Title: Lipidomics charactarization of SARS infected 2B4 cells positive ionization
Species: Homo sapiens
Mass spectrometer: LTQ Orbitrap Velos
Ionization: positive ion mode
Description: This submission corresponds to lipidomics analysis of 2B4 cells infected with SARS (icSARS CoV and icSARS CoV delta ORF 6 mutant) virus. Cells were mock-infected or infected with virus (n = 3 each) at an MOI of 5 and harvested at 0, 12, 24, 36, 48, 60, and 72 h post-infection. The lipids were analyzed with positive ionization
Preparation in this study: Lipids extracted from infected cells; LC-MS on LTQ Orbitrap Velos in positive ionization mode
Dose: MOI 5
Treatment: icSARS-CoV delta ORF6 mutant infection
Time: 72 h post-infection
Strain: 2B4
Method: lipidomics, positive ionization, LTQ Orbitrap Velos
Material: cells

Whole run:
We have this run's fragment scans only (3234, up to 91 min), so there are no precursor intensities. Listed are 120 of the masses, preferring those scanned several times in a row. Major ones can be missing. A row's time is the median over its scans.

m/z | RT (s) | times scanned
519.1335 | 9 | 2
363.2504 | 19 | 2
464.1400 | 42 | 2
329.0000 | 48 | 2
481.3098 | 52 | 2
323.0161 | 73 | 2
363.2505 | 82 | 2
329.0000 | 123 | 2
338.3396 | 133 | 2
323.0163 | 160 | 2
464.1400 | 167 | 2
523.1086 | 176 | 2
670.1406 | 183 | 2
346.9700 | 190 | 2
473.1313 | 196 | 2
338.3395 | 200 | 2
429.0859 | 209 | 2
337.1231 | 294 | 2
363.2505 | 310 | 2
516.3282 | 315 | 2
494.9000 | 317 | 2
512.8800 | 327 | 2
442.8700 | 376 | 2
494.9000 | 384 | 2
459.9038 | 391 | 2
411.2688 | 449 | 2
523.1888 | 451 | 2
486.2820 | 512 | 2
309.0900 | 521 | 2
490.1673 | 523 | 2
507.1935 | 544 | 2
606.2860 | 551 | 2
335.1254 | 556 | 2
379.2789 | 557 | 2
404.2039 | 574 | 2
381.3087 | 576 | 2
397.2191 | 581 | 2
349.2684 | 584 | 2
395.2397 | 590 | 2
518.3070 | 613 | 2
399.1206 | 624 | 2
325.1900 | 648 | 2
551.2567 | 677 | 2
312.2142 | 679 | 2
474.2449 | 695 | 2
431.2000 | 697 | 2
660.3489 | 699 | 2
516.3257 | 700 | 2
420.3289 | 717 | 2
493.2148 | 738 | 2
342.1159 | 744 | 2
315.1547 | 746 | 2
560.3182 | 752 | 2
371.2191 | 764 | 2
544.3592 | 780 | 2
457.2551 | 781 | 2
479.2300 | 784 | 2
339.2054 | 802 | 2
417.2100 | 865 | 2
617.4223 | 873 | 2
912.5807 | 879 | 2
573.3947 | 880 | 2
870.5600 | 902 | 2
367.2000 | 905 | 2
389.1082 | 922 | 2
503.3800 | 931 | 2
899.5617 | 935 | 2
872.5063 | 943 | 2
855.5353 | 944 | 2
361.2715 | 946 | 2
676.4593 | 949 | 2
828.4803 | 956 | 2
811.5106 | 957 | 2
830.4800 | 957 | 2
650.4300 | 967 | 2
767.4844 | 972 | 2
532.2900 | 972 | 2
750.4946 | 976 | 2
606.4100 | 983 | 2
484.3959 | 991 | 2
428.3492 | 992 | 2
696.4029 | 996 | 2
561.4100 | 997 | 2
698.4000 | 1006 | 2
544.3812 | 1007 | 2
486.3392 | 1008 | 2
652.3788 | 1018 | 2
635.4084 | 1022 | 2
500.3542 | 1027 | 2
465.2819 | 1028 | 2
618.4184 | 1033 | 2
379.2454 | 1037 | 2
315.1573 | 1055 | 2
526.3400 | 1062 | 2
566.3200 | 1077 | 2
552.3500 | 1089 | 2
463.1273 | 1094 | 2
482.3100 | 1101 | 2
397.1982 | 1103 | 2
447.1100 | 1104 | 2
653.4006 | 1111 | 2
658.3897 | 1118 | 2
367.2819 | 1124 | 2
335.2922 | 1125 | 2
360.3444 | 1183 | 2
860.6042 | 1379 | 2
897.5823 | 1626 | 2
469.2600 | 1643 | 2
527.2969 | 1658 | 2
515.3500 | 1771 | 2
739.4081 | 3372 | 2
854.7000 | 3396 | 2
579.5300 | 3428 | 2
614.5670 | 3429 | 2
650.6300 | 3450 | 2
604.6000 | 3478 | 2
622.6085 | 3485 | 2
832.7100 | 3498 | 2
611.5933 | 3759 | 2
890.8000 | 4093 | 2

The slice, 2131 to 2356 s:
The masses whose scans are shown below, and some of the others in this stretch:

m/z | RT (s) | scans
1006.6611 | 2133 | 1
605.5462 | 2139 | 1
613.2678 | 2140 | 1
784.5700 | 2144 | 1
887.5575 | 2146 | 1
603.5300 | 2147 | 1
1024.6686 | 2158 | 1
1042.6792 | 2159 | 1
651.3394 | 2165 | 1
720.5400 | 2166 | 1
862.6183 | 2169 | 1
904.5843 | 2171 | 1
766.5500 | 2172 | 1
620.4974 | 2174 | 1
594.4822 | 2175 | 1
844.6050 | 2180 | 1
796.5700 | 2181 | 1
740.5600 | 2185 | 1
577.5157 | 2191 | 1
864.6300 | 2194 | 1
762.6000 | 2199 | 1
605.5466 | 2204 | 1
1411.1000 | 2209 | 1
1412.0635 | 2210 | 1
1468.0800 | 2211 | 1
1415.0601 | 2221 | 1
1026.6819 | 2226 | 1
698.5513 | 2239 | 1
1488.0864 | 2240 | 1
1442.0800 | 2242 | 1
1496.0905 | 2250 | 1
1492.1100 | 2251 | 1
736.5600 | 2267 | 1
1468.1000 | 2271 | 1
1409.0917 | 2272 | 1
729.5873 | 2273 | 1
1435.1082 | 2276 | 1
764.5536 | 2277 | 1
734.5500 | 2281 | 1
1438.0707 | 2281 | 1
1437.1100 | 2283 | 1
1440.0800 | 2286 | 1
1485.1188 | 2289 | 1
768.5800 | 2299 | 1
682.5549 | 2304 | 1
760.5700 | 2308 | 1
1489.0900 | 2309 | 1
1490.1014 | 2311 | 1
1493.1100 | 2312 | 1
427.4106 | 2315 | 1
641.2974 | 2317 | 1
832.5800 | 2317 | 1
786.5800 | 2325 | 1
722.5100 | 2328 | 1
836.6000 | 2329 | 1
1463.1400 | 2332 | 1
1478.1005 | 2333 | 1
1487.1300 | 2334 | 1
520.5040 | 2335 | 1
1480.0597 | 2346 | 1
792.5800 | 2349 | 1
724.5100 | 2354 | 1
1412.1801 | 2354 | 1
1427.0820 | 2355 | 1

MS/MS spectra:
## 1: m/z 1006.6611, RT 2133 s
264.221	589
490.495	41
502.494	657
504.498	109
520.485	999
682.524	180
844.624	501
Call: Composition C52H96NO17+; not identified further. This scan alone may not settle the call. Much of the strong signal is not assigned to this ion.

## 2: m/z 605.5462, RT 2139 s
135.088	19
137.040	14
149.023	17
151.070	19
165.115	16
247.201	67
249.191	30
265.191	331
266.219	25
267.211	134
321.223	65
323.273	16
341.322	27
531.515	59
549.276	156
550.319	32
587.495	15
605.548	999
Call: Tentative composition C39H73O4+. This scan alone may not settle the call.

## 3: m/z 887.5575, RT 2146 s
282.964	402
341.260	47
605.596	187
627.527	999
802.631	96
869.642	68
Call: Ion C47H84O13P+, likely [M+H]+ of C47H83O13P; structure open. Confidence 0.75.
Fragment ions:
m/z 605.596 C44H77+

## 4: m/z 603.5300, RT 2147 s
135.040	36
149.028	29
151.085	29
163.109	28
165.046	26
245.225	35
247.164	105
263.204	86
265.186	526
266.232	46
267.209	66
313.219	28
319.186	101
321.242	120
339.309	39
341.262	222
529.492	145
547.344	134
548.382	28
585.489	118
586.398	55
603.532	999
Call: Composition C39H71O4+; not identified further. This scan alone may not settle the call.

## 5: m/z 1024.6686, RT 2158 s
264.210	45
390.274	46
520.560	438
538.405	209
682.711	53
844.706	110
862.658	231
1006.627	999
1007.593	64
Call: Tentative composition C52H98NO18+. This scan alone may not settle the call. Much of the strong signal is not assigned to this ion.

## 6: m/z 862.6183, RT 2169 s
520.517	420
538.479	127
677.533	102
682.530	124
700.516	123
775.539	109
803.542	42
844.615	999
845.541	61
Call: A weak lead: Hex2Cer 34:1;O2, C46H87NO13, [M+H]+. This scan alone may not settle the call. Confidence 0.66.
Fragment ions:
m/z 844.615 C46H86NO12+ (H2O lost)
m/z 803.542 C43H79O13+ (C3H9N lost)
m/z 700.516 C35H74NO12+
m/z 538.479 C33H64NO4+

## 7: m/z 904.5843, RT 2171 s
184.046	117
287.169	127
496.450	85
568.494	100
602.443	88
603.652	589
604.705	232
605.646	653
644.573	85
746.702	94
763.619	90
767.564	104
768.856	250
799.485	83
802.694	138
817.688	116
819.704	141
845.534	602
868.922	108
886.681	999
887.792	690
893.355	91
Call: Tentative composition C47H87NO13P+.

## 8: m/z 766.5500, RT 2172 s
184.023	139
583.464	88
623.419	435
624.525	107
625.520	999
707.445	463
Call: Ion C40H81NO10P+, likely [M+H]+ of C40H80NO10P; structure open. This scan alone may not settle the call. Confidence 0.74.
Fragment ions:
m/z 625.520 C34H74O7P+
m/z 624.525 C34H75NO6P+
m/z 623.419 C32H64O9P+
m/z 184.023 C7H6NO5+

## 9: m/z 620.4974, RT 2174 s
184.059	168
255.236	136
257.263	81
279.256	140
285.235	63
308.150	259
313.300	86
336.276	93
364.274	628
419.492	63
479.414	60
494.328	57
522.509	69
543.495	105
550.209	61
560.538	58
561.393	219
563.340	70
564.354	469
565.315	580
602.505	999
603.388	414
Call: Composition C34H71NO6P+; not identified further. This scan alone may not settle the call.

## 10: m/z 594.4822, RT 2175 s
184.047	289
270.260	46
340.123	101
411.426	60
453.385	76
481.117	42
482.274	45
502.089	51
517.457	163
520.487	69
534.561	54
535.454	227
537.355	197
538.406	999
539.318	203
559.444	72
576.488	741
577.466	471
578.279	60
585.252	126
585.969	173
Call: Composition C32H69NO6P+; not identified further. This scan alone may not settle the call. Much of the strong signal is not assigned to this ion.

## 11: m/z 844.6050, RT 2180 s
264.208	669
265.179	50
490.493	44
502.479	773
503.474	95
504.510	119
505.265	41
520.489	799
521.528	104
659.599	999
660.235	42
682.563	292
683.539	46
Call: A weak lead: Hex2Cer 34:1;O2, C46H87NO13, [M+H-H2O]+. This scan alone may not settle the call. Confidence 0.67.
Fragment ions:
m/z 683.539 C40H75O8+
m/z 682.563 C40H76NO7+
m/z 659.599 C43H79O4+
m/z 521.528 C35H69O2+
m/z 505.265 C24H41O11+
m/z 504.510 C34H66NO+
m/z 502.479 C30H64NO4+
m/z 490.493 C33H64NO+
m/z 265.179 C16H25O3+

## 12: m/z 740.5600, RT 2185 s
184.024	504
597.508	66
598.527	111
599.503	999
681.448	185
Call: A weak lead: PC O-34:4, C42H78NO7P, [M+H]+. This scan alone may not settle the call. Confidence 0.51.
Fragment ions:
m/z 599.503 C39H67O4+
m/z 598.527 C36H73NO3P+

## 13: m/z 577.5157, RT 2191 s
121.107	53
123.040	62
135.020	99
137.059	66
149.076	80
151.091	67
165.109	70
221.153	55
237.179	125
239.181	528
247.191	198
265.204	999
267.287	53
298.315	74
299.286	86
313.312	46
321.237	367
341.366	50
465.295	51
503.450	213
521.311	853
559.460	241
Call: Tentative composition C37H69O4+. This scan alone may not settle the call.

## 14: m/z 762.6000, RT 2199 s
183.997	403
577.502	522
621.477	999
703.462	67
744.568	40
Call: Tentative composition C42H85NO8P+. This scan alone may not settle the call. Confidence 0.66.
Fragment ions:
m/z 621.477 C34H70O7P+

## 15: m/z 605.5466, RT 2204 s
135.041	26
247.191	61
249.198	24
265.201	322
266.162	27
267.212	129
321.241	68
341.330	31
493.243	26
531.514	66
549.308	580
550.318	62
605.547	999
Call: Composition C39H73O4+; not identified further. This scan alone may not settle the call.

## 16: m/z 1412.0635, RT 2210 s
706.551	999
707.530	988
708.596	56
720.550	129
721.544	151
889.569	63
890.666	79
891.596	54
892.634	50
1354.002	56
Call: Tentative composition C76H153N2O16P2+. Another ion of the same compound would help confirm this. Much of the strong signal is not assigned to this ion.

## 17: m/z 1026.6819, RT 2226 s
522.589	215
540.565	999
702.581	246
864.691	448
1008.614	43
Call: Tentative composition C52H100NO18+. This scan alone may not settle the call. Much of the strong signal is not assigned to this ion.

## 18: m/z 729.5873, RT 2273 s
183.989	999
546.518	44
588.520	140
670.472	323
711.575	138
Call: Tentative composition C41H82N2O6P+. This scan alone may not settle the call.

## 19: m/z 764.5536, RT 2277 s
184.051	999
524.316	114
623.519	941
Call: Tentative composition C44H79NO7P+. Confidence 0.53.
Fragment ions:
m/z 524.316 C28H47NO6P+

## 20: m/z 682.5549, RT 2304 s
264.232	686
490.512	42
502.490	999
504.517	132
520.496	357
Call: Tentative composition C40H76NO7+. This scan alone may not settle the call. Confidence 0.81.
Fragment ions:
m/z 504.517 C34H66NO+
m/z 264.232 C17H30NO+

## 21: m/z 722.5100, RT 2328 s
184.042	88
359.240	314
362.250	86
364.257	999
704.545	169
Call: Tentative composition C41H73NO7P+. Confidence 0.52.
Fragment ions:
m/z 364.257 C18H39NO4P+

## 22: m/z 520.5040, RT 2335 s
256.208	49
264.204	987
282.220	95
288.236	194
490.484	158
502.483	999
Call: Tentative composition C34H66NO2+. This scan alone may not settle the call. Much of the strong signal is not assigned to this ion.

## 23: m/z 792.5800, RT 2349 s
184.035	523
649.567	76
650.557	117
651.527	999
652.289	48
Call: Tentative composition C46H83NO7P+. Confidence 0.81.
Fragment ions:
m/z 650.557 C40H77NO3P+
m/z 184.035 C4H11NO5P+

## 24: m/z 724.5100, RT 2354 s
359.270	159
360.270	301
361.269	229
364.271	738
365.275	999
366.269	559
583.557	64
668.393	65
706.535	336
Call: Candidate ion formulas, none certain: C37H75NO10P+, score 0.08.

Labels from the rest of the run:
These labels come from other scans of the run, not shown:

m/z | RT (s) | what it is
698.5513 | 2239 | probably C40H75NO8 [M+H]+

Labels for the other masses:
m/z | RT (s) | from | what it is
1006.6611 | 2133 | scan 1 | probably C52H96NO17+ (the spectrum may be mixed)
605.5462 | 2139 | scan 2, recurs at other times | tentatively C39H73O4+ (perhaps background, or a peak's tail)
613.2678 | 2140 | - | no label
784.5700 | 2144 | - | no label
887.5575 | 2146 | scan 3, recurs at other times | probably C47H83O13P [M+H]+ (perhaps background, or a peak's tail)
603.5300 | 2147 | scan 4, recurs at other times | probably C39H71O4+ (perhaps background, or a peak's tail)
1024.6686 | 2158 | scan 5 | tentatively C52H98NO18+ (the spectrum may be mixed)
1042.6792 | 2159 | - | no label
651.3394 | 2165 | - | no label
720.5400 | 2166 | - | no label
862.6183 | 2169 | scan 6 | tentatively Hex2Cer 34:1;O2, C46H87NO13 [M+H]+
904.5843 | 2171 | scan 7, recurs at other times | tentatively C47H87NO13P+ (perhaps background, or a peak's tail)
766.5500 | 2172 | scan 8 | probably C40H80NO10P [M+H]+
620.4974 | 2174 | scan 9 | probably C34H71NO6P+
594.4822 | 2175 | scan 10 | probably C32H69NO6P+ (the spectrum may be mixed)
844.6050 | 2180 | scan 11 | tentatively Hex2Cer 34:1;O2, C46H87NO13 [M+H-H2O]+
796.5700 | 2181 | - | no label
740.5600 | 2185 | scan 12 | tentatively PC O-34:4, C42H78NO7P [M+H]+
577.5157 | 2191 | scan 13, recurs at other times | tentatively C37H69O4+ (perhaps background, or a peak's tail)
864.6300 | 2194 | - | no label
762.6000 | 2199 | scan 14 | tentatively C42H85NO8P+
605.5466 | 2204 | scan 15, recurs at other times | probably C39H73O4+ (perhaps background, or a peak's tail)
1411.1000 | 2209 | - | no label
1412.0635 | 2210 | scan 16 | tentatively C76H153N2O16P2+ (the spectrum may be mixed)
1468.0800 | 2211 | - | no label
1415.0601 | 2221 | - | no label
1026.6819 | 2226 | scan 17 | tentatively C52H100NO18+ (the spectrum may be mixed)
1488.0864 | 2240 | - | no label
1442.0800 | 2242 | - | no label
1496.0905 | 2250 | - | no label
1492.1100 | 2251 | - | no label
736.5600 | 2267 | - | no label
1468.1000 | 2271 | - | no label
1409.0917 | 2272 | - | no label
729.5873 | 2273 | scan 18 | tentatively C41H82N2O6P+
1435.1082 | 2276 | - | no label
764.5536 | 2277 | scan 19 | tentatively C44H79NO7P+
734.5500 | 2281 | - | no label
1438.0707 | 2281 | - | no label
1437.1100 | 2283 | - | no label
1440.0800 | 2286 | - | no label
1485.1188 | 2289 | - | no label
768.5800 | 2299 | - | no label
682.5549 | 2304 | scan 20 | tentatively C40H76NO7+
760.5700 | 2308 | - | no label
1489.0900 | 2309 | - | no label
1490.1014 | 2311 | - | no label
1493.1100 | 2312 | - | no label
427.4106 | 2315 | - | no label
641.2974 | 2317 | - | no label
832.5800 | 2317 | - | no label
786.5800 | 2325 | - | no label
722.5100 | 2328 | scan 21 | tentatively C41H73NO7P+
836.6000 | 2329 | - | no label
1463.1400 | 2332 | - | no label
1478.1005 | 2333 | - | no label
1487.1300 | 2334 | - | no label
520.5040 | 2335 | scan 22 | tentatively C34H66NO2+ (the spectrum may be mixed)
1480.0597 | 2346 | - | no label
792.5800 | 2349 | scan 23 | tentatively C46H83NO7P+
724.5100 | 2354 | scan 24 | no label
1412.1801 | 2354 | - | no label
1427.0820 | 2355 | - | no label